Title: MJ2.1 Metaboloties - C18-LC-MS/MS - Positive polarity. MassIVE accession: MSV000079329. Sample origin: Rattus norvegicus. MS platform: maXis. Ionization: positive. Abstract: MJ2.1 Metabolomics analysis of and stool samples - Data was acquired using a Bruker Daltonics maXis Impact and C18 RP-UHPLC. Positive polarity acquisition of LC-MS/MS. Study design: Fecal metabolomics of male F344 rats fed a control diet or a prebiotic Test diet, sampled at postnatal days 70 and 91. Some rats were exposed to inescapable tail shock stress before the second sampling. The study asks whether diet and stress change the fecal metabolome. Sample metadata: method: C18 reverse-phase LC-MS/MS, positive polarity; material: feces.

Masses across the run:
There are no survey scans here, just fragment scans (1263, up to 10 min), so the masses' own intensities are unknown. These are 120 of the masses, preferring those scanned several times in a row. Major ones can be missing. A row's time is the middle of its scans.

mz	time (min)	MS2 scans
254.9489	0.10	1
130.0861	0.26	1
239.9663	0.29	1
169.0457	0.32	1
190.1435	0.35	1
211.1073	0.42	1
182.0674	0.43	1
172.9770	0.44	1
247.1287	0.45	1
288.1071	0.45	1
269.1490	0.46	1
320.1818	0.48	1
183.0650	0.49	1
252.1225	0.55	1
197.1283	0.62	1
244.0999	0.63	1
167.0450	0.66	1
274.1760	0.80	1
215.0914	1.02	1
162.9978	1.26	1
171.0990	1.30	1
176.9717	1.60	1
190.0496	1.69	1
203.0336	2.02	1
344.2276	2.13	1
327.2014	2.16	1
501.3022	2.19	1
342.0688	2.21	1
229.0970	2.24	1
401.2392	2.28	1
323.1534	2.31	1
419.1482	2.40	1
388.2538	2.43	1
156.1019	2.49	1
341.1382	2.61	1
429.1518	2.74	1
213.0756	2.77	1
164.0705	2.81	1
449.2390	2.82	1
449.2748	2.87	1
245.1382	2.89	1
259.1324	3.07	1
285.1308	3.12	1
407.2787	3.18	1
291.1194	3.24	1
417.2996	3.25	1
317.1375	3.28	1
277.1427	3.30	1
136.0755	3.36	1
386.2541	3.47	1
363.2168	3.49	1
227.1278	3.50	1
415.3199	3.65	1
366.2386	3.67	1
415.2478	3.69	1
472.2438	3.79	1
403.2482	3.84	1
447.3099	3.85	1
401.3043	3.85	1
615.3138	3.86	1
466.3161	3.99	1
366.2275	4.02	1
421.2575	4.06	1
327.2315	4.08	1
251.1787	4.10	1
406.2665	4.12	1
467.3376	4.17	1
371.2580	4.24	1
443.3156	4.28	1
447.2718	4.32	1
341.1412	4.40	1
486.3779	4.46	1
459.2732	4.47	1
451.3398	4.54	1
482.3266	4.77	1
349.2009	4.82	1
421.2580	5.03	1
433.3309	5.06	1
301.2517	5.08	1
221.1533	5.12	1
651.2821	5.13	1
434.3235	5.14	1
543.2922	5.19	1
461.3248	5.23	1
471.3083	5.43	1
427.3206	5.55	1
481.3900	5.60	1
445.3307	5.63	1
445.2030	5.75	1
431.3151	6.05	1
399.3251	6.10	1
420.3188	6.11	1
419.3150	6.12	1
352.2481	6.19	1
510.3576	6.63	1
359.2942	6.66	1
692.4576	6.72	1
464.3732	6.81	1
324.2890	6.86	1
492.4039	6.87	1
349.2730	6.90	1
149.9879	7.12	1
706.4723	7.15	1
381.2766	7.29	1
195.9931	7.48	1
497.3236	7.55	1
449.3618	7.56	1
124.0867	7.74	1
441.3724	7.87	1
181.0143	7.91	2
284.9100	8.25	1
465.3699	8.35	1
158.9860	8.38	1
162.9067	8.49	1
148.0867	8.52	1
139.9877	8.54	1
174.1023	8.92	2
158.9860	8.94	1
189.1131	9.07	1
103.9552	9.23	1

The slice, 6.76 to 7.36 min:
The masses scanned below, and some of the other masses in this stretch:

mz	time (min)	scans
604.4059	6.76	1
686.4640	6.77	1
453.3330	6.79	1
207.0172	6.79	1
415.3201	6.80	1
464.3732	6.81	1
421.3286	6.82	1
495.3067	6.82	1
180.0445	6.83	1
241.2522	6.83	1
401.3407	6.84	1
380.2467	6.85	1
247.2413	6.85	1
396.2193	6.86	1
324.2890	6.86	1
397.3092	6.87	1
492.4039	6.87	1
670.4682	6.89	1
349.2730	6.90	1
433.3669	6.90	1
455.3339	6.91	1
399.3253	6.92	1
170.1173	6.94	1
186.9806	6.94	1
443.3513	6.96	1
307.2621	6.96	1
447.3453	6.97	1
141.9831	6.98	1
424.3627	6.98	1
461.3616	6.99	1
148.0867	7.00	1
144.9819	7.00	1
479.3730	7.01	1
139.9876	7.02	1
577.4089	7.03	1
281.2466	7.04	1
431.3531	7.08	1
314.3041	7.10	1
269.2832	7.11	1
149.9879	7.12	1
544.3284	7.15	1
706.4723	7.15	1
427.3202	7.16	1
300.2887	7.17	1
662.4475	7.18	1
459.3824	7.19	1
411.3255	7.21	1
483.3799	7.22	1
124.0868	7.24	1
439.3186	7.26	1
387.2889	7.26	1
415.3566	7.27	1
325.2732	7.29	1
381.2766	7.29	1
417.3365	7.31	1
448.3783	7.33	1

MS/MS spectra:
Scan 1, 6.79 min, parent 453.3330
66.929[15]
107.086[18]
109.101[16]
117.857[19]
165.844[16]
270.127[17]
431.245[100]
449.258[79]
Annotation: By mass alone: 109.101 C8H13+, 107.086 C8H11+.

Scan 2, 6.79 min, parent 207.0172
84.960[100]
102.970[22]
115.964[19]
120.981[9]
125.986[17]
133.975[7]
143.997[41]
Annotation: Likely inorganic or metal-containing ion.

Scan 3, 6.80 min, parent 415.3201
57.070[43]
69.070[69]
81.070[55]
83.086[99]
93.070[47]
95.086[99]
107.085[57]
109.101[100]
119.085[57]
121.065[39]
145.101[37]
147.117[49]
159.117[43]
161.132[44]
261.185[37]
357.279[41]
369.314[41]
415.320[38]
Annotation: The ion is C27H43O3+.
Annotated peaks:
  m/z 415.320 C27H43O3+ precursor
  m/z 369.314 C26H41O+ loss of CH2O2
  m/z 357.279 C24H37O2+ loss of C3H6O
  m/z 261.185 C17H25O2+
  m/z 161.132 C12H17+
  m/z 159.117 C12H15+
  m/z 147.117 C11H15+
  m/z 145.101 C11H13+
  m/z 121.065 C8H9O+
  m/z 119.085 C9H11+
  m/z 109.101 C8H13+
  m/z 107.085 C8H11+
  m/z 95.086 C7H11+
  m/z 93.070 C7H9+
  m/z 83.086 C6H11+
  m/z 81.070 C6H9+
  m/z 69.070 C5H9+
  m/z 57.070 C4H9+

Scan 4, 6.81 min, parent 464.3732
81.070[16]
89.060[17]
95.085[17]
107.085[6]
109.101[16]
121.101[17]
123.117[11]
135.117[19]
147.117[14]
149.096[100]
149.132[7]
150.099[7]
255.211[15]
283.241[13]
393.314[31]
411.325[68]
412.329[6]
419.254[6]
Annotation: C28H50NO4+; most likely C28H46O4 as [M+NH4]+. No structure assigned. Class: Steroids and steroid derivatives.
Annotated peaks:
  m/z 411.325 C28H43O2+ loss of 2 H2O + NH3
  m/z 393.314 C28H41O+
  m/z 255.211 C19H27+
  m/z 149.132 C11H17+
  m/z 149.096 C10H13O+
  m/z 147.117 C11H15+
  m/z 135.117 C10H15+
  m/z 123.117 C9H15+
  m/z 121.101 C9H13+
  m/z 109.101 C8H13+
  m/z 107.085 C8H11+
  m/z 95.085 C7H11+
  m/z 81.070 C6H9+

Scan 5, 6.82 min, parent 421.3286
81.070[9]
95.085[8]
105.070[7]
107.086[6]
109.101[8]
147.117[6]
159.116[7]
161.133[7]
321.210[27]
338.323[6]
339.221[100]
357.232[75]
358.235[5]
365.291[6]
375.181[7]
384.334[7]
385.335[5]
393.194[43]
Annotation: By mass alone: 161.133 C12H17+, 159.116 C12H15+, 147.117 C11H15+, 109.101 C8H13+, 107.086 C8H11+, 105.070 C8H9+, 95.085 C7H11+, 81.070 C6H9+.

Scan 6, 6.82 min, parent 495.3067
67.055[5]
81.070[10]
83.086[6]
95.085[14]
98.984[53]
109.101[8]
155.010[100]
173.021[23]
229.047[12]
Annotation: C24H48O8P+; most likely C24H47O8P as [M+H]+. No structure assigned.
Annotated peaks:
  m/z 229.047 C6H14O7P+
  m/z 173.021 C3H10O6P+
  m/z 155.010 C3H8O5P+
  m/z 109.101 C8H13+
  m/z 98.984 H4O4P+
  m/z 95.085 C7H11+
  m/z 83.086 C6H11+
  m/z 81.070 C6H9+
  m/z 67.055 C5H7+

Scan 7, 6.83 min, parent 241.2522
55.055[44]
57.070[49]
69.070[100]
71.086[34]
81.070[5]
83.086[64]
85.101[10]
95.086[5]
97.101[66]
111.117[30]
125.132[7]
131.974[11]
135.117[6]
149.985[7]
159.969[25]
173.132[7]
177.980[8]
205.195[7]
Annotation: The ion is C16H33O+.
Annotated peaks:
  m/z 125.132 C9H17+
  m/z 111.117 C8H15+
  m/z 97.101 C7H13+
  m/z 95.086 C7H11+
  m/z 85.101 C6H13+
  m/z 83.086 C6H11+
  m/z 81.070 C6H9+
  m/z 71.086 C5H11+
  m/z 69.070 C5H9+
  m/z 57.070 C4H9+
  m/z 55.055 C4H7+

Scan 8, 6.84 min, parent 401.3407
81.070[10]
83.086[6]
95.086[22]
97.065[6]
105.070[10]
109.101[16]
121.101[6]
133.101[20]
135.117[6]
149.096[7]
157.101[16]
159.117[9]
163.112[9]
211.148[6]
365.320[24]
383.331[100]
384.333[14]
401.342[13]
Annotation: The ion is C27H45O2+.
Annotated peaks:
  m/z 401.342 C27H45O2+ precursor
  m/z 383.331 C27H43O+ loss of H2O
  m/z 365.320 C27H41+ loss of 2 H2O
  m/z 211.148 C16H19+
  m/z 163.112 C11H15O+
  m/z 159.117 C12H15+
  m/z 157.101 C12H13+
  m/z 149.096 C10H13O+
  m/z 135.117 C10H15+
  m/z 133.101 C10H13+
  m/z 121.101 C9H13+
  m/z 109.101 C8H13+
  m/z 105.070 C8H9+
  m/z 97.065 C6H9O+
  m/z 95.086 C7H11+
  m/z 83.086 C6H11+
  m/z 81.070 C6H9+

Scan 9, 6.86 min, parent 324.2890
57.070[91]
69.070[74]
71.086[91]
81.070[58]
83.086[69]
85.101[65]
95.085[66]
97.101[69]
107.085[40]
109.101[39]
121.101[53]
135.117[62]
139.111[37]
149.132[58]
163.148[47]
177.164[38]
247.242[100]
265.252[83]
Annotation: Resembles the [M+H]+ spectrum of FA 18:1 amide (m/z 282.2791); the precursor differs by +C2H2O. So [M+H]+ of C20H37NO2. Likely change: an acetyl group added. Treat the relationship as a lead only.
Annotated peaks:
  m/z 265.252 C18H33O+ loss of C2H5NO
  m/z 247.242 C18H31+ loss of C2H7NO2
  m/z 177.164 C13H21+
  m/z 163.148 C12H19+
  m/z 149.132 C11H17+
  m/z 139.111 C9H15O+
  m/z 135.117 C10H15+
  m/z 121.101 C9H13+
  m/z 109.101 C8H13+
  m/z 107.085 C8H11+
  m/z 97.101 C7H13+
  m/z 95.085 C7H11+
  m/z 85.101 C6H13+
  m/z 83.086 C6H11+
  m/z 81.070 C6H9+
  m/z 71.086 C5H11+
  m/z 69.070 C5H9+
  m/z 57.070 C4H9+

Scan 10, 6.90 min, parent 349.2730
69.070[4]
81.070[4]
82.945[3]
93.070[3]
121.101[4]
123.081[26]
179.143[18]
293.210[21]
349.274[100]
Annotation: The ion is C22H37O3+.
Annotated peaks:
  m/z 349.274 C22H37O3+ precursor
  m/z 293.210 C18H29O3+ loss of C4H8
  m/z 179.143 C12H19O+
  m/z 123.081 C8H11O+
  m/z 121.101 C9H13+
  m/z 93.070 C7H9+
  m/z 81.070 C6H9+
  m/z 69.070 C5H9+

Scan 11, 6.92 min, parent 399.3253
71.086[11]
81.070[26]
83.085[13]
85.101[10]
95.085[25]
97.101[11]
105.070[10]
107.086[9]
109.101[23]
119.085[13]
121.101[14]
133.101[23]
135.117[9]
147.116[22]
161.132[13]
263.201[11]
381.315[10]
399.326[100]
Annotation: The ion is C27H43O2+.
Annotated peaks:
  m/z 399.326 C27H43O2+ precursor
  m/z 381.315 C27H41O+ loss of H2O
  m/z 263.201 C17H27O2+
  m/z 161.132 C12H17+
  m/z 147.116 C11H15+
  m/z 135.117 C10H15+
  m/z 133.101 C10H13+
  m/z 121.101 C9H13+
  m/z 119.085 C9H11+
  m/z 109.101 C8H13+
  m/z 107.086 C8H11+
  m/z 105.070 C8H9+
  m/z 97.101 C7H13+
  m/z 95.085 C7H11+
  m/z 85.101 C6H13+
  m/z 83.085 C6H11+
  m/z 81.070 C6H9+
  m/z 71.086 C5H11+

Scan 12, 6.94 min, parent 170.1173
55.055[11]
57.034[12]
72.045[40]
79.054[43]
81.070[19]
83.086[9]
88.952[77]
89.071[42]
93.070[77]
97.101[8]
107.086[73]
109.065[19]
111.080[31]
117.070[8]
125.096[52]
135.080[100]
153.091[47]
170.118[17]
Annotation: The ion is C9H16NO2+.
Annotated peaks:
  m/z 170.118 C9H16NO2+ precursor
  m/z 153.091 C9H13O2+ loss of NH3
  m/z 135.080 C9H11O+ loss of H2O + NH3
  m/z 125.096 C8H13O+ loss of CH3NO
  m/z 117.070 C9H9+ loss of 2 H2O + NH3
  m/z 111.080 C7H11O+ loss of C2H5NO
  m/z 109.065 C7H9O+ loss of C2H7NO
  m/z 107.086 C8H11+ loss of CH5NO2
  m/z 97.101 C7H13+ loss of C2H3NO2
  m/z 93.070 C7H9+ loss of C2H7NO2
  m/z 83.086 C6H11+ loss of C3H5NO2
  m/z 81.070 C6H9+ loss of C3H7NO2
  m/z 79.054 C6H7+ loss of C3H9NO2
  m/z 72.045 C3H6NO+ loss of C6H10O
  m/z 57.034 C3H5O+
  m/z 55.055 C4H7+

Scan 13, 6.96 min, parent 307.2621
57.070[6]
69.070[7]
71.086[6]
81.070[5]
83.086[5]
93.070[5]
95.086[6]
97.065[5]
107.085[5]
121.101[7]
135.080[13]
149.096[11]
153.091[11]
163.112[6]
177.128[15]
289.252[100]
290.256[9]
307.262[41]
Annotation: C20H35O2+; most likely C20H34O2 as [M+H]+. No structure assigned.
Annotated peaks:
  m/z 307.262 C20H35O2+ precursor
  m/z 289.252 C20H33O+ loss of H2O
  m/z 177.128 C12H17O+
  m/z 163.112 C11H15O+
  m/z 153.091 C9H13O2+
  m/z 149.096 C10H13O+
  m/z 135.080 C9H11O+
  m/z 121.101 C9H13+
  m/z 107.085 C8H11+
  m/z 97.065 C6H9O+
  m/z 95.086 C7H11+
  m/z 93.070 C7H9+
  m/z 83.086 C6H11+
  m/z 81.070 C6H9+
  m/z 71.086 C5H11+
  m/z 69.070 C5H9+
  m/z 57.070 C4H9+

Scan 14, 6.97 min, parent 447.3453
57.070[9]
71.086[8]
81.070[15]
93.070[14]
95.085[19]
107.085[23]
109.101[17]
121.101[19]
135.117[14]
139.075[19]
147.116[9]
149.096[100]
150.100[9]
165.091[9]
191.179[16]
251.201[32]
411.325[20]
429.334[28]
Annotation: Ion formula probably C28H47O4+.
Annotated peaks:
  m/z 411.325 C28H43O2+ loss of 2 H2O
  m/z 251.201 C16H27O2+
  m/z 191.179 C14H23+
  m/z 165.091 C10H13O2+
  m/z 149.096 C10H13O+
  m/z 147.116 C11H15+
  m/z 139.075 C8H11O2+
  m/z 135.117 C10H15+
  m/z 121.101 C9H13+
  m/z 109.101 C8H13+
  m/z 107.085 C8H11+
  m/z 95.085 C7H11+
  m/z 93.070 C7H9+
  m/z 81.070 C6H9+
  m/z 71.086 C5H11+
  m/z 57.070 C4H9+

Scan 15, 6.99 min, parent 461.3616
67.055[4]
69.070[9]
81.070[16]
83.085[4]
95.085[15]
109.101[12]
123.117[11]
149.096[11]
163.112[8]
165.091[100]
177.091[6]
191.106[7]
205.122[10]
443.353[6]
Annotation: The ion is C29H49O4+.
Annotated peaks:
  m/z 443.353 C29H47O3+ loss of H2O
  m/z 205.122 C13H17O2+
  m/z 191.106 C12H15O2+
  m/z 177.091 C11H13O2+
  m/z 165.091 C10H13O2+
  m/z 163.112 C11H15O+
  m/z 149.096 C10H13O+
  m/z 123.117 C9H15+
  m/z 109.101 C8H13+
  m/z 95.085 C7H11+
  m/z 83.085 C6H11+
  m/z 81.070 C6H9+
  m/z 69.070 C5H9+
  m/z 67.055 C5H7+

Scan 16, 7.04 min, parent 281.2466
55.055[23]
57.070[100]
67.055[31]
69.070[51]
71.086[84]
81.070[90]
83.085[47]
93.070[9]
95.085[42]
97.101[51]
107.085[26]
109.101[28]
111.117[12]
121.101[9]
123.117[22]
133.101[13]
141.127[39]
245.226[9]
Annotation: The ion is C18H33O2+.
Annotated peaks:
  m/z 245.226 C18H29+ loss of 2 H2O
  m/z 141.127 C9H17O+
  m/z 133.101 C10H13+
  m/z 123.117 C9H15+
  m/z 121.101 C9H13+
  m/z 111.117 C8H15+
  m/z 109.101 C8H13+
  m/z 107.085 C8H11+
  m/z 97.101 C7H13+
  m/z 95.085 C7H11+
  m/z 93.070 C7H9+
  m/z 83.085 C6H11+
  m/z 81.070 C6H9+
  m/z 71.086 C5H11+
  m/z 69.070 C5H9+
  m/z 67.055 C5H7+
  m/z 57.070 C4H9+
  m/z 55.055 C4H7+

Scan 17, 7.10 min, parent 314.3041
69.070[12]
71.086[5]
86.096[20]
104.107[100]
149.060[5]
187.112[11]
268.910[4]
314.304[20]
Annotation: C19H40NO2+; most likely C19H39NO2 as [M+H]+. No structure assigned.
Annotated peaks:
  m/z 314.304 C19H40NO2+ precursor
  m/z 104.107 C5H14NO+
  m/z 86.096 C5H12N+
  m/z 71.086 C5H11+
  m/z 69.070 C5H9+
Candidates for C19H39NO2 [M+H]+, with the chance of each:
  N-[(2R)-1-hydroxy-3-methylbutan-2-yl]tetradecanamide, CCCCCCCCCCCCCC(=O)NC(CO)C(C)C (0.16)
  none of these (0.84)

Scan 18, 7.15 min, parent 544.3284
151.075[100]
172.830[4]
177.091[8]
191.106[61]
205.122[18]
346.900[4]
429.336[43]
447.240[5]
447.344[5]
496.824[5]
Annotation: C28H50NO7S+; most likely C28H46O7S as [M+NH4]+. No structure assigned.
Annotated peaks:
  m/z 447.240 C22H39O7S+ loss of C6H11N
  m/z 205.122 C13H17O2+
  m/z 191.106 C12H15O2+
  m/z 177.091 C11H13O2+
  m/z 151.075 C9H11O2+
Candidates for C28H46O7S [M+NH4]+, with the chance of each:
  Cc1c(OS(=O)(=O)O)cc2c(c1C)OC(C)(CCCC(C)CCCC(C)CCCC(C)C(=O)O)CC2 (in silico) (0.20)
  Cc1c(OS(=O)(=O)O)cc2c(c1C)OC(C)(CCCCC(C)CCC(C)CCCC(C)C(=O)O)CC2 (0.03)
  none of these (0.77)

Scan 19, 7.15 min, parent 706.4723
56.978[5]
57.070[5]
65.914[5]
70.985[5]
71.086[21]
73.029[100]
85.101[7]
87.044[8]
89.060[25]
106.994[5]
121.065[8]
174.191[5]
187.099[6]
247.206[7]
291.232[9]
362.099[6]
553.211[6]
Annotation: C36H68NO12+; most likely C36H64O12 as [M+NH4]+. No structure assigned.
Annotated peaks:
  m/z 291.232 C19H31O2+
  m/z 247.206 C17H27O+
  m/z 121.065 C8H9O+
  m/z 89.060 C4H9O2+
  m/z 87.044 C4H7O2+
  m/z 85.101 C6H13+
  m/z 73.029 C3H5O2+
  m/z 71.086 C5H11+
  m/z 57.070 C4H9+
Candidates for C36H64O12 [M+NH4]+, with the chance of each:
  CCCCCCCCCc1ccc(OCCOCCOCCOCCOCCOCCOCCOCCOCCOCCOC=O)cc1 (in silico) (0.15)
  CCCCCCCCCc1ccc(OCCOCCOCCOCCOCCOCCOCCOCCOCCOCC(=O)OC)cc1 (0.08)
  CCCCCCCCCc1ccc(OCCOCCOCCOCCOCCOCCOCCOCCOCCOCCC(=O)O)cc1 (0.07)
  none of these (0.70)

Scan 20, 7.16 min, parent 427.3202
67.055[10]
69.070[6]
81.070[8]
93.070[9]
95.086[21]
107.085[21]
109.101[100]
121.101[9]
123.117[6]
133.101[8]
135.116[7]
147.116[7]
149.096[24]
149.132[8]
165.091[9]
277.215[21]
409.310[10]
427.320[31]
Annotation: The ion is C28H43O3+.
Annotated peaks:
  m/z 427.320 C28H43O3+ precursor
  m/z 409.310 C28H41O2+ loss of H2O
  m/z 277.215 C18H29O2+
  m/z 165.091 C10H13O2+
  m/z 149.132 C11H17+
  m/z 149.096 C10H13O+
  m/z 147.116 C11H15+
  m/z 135.116 C10H15+
  m/z 133.101 C10H13+
  m/z 123.117 C9H15+
  m/z 121.101 C9H13+
  m/z 109.101 C8H13+
  m/z 107.085 C8H11+
  m/z 95.086 C7H11+
  m/z 93.070 C7H9+
  m/z 81.070 C6H9+
  m/z 69.070 C5H9+
  m/z 67.055 C5H7+

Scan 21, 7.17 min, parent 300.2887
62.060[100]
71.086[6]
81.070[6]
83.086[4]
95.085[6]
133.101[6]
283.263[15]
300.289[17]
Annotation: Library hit: Palmitoylethanolamide; C18H37NO2; [M+H]+; CCCCCCCCCCCCCCCC(=O)NCCO. In shorthand, NAE 16:0. The spectrum does not place double bonds or branches.
Annotated peaks:
  m/z 300.289 C18H38NO2+ precursor
  m/z 283.263 C18H35O2+ loss of NH3
  m/z 95.085 C7H11+
  m/z 83.086 C6H11+
  m/z 81.070 C6H9+
  m/z 71.086 C5H11+
  m/z 62.060 C2H8NO+

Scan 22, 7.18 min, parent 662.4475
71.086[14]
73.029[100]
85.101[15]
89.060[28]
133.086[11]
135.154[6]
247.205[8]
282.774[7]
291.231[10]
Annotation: C34H64NO11+; most likely C34H60O11 as [M+NH4]+. No structure assigned. Class: Benzene and substituted derivatives.
Annotated peaks:
  m/z 291.231 C19H31O2+
  m/z 247.205 C17H27O+
  m/z 133.086 C6H13O3+
  m/z 89.060 C4H9O2+
  m/z 85.101 C6H13+
  m/z 73.029 C3H5O2+
  m/z 71.086 C5H11+
Candidates for C34H60O11 [M+NH4]+, with the chance of each:
  CCCCCCCCCc1ccc(OCCOCCOCCOCCOCCOCCOCCOCCOCCOC=O)cc1 (in silico) (0.14)
  CCCCCCCCCc1ccc(OCCOCCOCCOCCOCCOCCOCCOCCOCCC(=O)O)cc1 (0.13)
  CCCCCCCCCc1ccc(OCCOCCOCCOCCOCCOCCOCCOCCOCC(=O)OC)cc1 (0.05)
  none of these (0.68)

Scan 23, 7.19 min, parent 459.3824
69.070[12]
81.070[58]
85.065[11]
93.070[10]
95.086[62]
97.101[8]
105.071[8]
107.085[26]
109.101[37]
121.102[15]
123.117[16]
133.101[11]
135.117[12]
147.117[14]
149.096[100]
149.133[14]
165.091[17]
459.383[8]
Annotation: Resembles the [M+H]+ spectrum of 11-oxo-alpha-amyrin (CC1CCC2(C)CCC3(C)C(=CC(=O)C4C5(C)CCC(O)C(C)(C)C5CCC43C)C2C1C, m/z 441.3727); the precursor differs by +H2O. That gives C30H51O3+. The formula is firmer than the structure.
Annotated peaks:
  m/z 459.383 C30H51O3+ precursor
  m/z 165.091 C10H13O2+
  m/z 149.133 C11H17+
  m/z 149.096 C10H13O+
  m/z 147.117 C11H15+
  m/z 135.117 C10H15+
  m/z 133.101 C10H13+
  m/z 123.117 C9H15+
  m/z 121.102 C9H13+
  m/z 109.101 C8H13+
  m/z 107.085 C8H11+
  m/z 105.071 C8H9+
  m/z 95.086 C7H11+
  m/z 93.070 C7H9+
  m/z 85.065 C5H9O+
  m/z 81.070 C6H9+
  m/z 69.070 C5H9+

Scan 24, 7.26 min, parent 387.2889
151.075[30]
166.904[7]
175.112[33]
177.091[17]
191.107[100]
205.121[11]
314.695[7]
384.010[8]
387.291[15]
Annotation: Ion formula probably C25H39O3+.
Annotated peaks:
  m/z 387.291 C25H39O3+ precursor
  m/z 205.121 C13H17O2+
  m/z 191.107 C12H15O2+
  m/z 177.091 C11H13O2+
  m/z 175.112 C12H15O+
  m/z 151.075 C9H11O2+

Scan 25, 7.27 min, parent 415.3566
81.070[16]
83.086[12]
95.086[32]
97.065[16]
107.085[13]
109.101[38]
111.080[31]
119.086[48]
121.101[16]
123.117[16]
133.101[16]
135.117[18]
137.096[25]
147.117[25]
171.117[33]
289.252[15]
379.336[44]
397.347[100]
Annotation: C28H47O2+; most likely C28H46O2 as [M+H]+. No structure assigned.
Annotated peaks:
  m/z 397.347 C28H45O+ loss of H2O
  m/z 379.336 C28H43+ loss of 2 H2O
  m/z 289.252 C20H33O+
  m/z 171.117 C13H15+
  m/z 147.117 C11H15+
  m/z 137.096 C9H13O+
  m/z 135.117 C10H15+
  m/z 133.101 C10H13+
  m/z 123.117 C9H15+
  m/z 121.101 C9H13+
  m/z 119.086 C9H11+
  m/z 111.080 C7H11O+
  m/z 109.101 C8H13+
  m/z 107.085 C8H11+
  m/z 97.065 C6H9O+
  m/z 95.086 C7H11+
  m/z 83.086 C6H11+
  m/z 81.070 C6H9+

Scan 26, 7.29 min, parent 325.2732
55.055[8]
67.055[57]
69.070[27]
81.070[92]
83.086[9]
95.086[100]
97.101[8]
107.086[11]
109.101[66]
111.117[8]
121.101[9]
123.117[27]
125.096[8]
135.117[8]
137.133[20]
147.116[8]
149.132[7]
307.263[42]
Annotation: The ion is C20H37O3+.
Annotated peaks:
  m/z 307.263 C20H35O2+ loss of H2O
  m/z 149.132 C11H17+
  m/z 147.116 C11H15+
  m/z 137.133 C10H17+
  m/z 135.117 C10H15+
  m/z 125.096 C8H13O+
  m/z 123.117 C9H15+
  m/z 121.101 C9H13+
  m/z 111.117 C8H15+
  m/z 109.101 C8H13+
  m/z 107.086 C8H11+
  m/z 97.101 C7H13+
  m/z 95.086 C7H11+
  m/z 83.086 C6H11+
  m/z 81.070 C6H9+
  m/z 69.070 C5H9+
  m/z 67.055 C5H7+
  m/z 55.055 C4H7+

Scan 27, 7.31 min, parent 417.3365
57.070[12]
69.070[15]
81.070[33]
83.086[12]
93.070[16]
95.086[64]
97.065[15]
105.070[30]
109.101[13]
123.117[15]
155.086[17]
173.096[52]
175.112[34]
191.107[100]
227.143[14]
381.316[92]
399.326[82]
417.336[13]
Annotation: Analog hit: cholestan-6-oxo-3,5-diol (LMST01010126) | CC(C)CCCC(C)C1CCC2C3CC(=O)C4(O)CC(O)CCC4(C)C3CCC12C | [M+H-H2O]+ | delta +15.9949 | +O. That gives C27H45O3+. The scaffold is a hypothesis.
Annotated peaks:
  m/z 417.336 C27H45O3+ precursor
  m/z 399.326 C27H43O2+ loss of H2O
  m/z 381.316 C27H41O+ loss of 2 H2O
  m/z 227.143 C16H19O+
  m/z 191.107 C12H15O2+
  m/z 175.112 C12H15O+
  m/z 173.096 C12H13O+
  m/z 123.117 C9H15+
  m/z 109.101 C8H13+
  m/z 105.070 C8H9+
  m/z 97.065 C6H9O+
  m/z 95.086 C7H11+
  m/z 93.070 C7H9+
  m/z 83.086 C6H11+
  m/z 81.070 C6H9+
  m/z 69.070 C5H9+
  m/z 57.070 C4H9+

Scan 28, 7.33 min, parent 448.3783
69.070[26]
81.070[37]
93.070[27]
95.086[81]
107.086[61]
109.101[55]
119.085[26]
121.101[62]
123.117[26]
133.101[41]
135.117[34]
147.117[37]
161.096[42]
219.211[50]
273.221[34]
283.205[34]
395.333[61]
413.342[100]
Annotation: C28H50NO3+; most likely C28H46O3 as [M+NH4]+. No structure assigned.
Annotated peaks:
  m/z 413.342 C28H45O2+ loss of H2O + NH3
  m/z 273.221 C19H29O+
  m/z 219.211 C16H27+
  m/z 161.096 C11H13O+
  m/z 147.117 C11H15+
  m/z 135.117 C10H15+
  m/z 133.101 C10H13+
  m/z 123.117 C9H15+
  m/z 121.101 C9H13+
  m/z 119.085 C9H11+
  m/z 109.101 C8H13+
  m/z 107.086 C8H11+
  m/z 95.086 C7H11+
  m/z 93.070 C7H9+
  m/z 81.070 C6H9+
  m/z 69.070 C5H9+
Candidates for C28H46O3 [M+NH4]+, with the chance of each:
  CC(C)CCCC(C)C1CC=C2C(=O)CCC3C(C)C(O)CCC3(C)C(=O)CCC21C (0.07)
  4alpha-carboxy-5alpha-cholest-8-ene-3beta-ol, CC(C)CCCC(C)C1CCC2C3=C(CCC21C)C1(C)CCC(O)C(C(=O)O)C1CC3 (0.04)
  C=C1C(=CC=C2CCCC3(C)C2CCC3C(C)CCCC(C)(C)O)CC(O)CC1CO (0.04)
  none of these (0.85)

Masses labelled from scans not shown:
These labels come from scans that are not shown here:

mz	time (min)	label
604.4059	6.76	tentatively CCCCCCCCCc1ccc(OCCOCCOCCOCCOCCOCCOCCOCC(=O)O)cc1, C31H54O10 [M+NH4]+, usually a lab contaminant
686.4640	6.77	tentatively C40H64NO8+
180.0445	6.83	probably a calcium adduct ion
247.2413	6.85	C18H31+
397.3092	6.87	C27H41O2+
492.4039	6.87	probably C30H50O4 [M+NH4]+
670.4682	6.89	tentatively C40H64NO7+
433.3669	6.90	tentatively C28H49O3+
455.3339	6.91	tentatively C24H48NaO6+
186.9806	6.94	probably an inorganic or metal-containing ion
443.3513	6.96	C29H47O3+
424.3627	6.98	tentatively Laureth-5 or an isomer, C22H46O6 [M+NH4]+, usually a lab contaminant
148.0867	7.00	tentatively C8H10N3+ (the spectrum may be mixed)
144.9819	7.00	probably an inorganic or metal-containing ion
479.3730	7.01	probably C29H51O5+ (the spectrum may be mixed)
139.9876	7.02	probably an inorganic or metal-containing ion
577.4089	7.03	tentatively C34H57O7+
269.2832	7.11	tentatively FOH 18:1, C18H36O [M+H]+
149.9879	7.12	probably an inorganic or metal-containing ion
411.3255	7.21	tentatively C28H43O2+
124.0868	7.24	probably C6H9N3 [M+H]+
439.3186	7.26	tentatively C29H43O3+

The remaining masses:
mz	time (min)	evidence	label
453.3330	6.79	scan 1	not assigned
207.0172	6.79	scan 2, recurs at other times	probably an inorganic or metal-containing ion (perhaps background, or a peak's tail)
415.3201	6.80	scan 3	C27H43O3+
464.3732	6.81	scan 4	probably C28H46O4 [M+NH4]+
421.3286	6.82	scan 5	not assigned
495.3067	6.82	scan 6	probably C24H47O8P [M+H]+
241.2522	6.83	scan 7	C16H33O+
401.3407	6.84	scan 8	C27H45O2+
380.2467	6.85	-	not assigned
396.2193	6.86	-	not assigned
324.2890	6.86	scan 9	probably C20H37NO2 [M+H]+
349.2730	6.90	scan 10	C22H37O3+
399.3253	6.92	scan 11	C27H43O2+
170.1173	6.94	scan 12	C9H16NO2+
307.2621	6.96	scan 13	probably C20H34O2 [M+H]+
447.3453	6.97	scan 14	tentatively C28H47O4+
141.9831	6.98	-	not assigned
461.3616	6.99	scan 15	C29H49O4+
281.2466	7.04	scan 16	C18H33O2+
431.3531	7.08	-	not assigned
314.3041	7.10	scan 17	probably C19H39NO2 [M+H]+
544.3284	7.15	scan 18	probably C28H46O7S [M+NH4]+
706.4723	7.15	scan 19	probably C36H64O12 [M+NH4]+
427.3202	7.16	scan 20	C28H43O3+
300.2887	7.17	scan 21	putatively Palmitoylethanolamide or an isomer, C18H37NO2 [M+H]+
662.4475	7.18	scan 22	probably C34H60O11 [M+NH4]+
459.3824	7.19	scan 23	C30H51O3+
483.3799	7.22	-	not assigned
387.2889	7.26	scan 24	tentatively C25H39O3+
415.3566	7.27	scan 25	probably C28H46O2 [M+H]+
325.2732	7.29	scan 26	C20H37O3+
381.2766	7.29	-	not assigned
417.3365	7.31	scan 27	C27H45O3+
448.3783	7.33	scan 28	probably C28H46O3 [M+NH4]+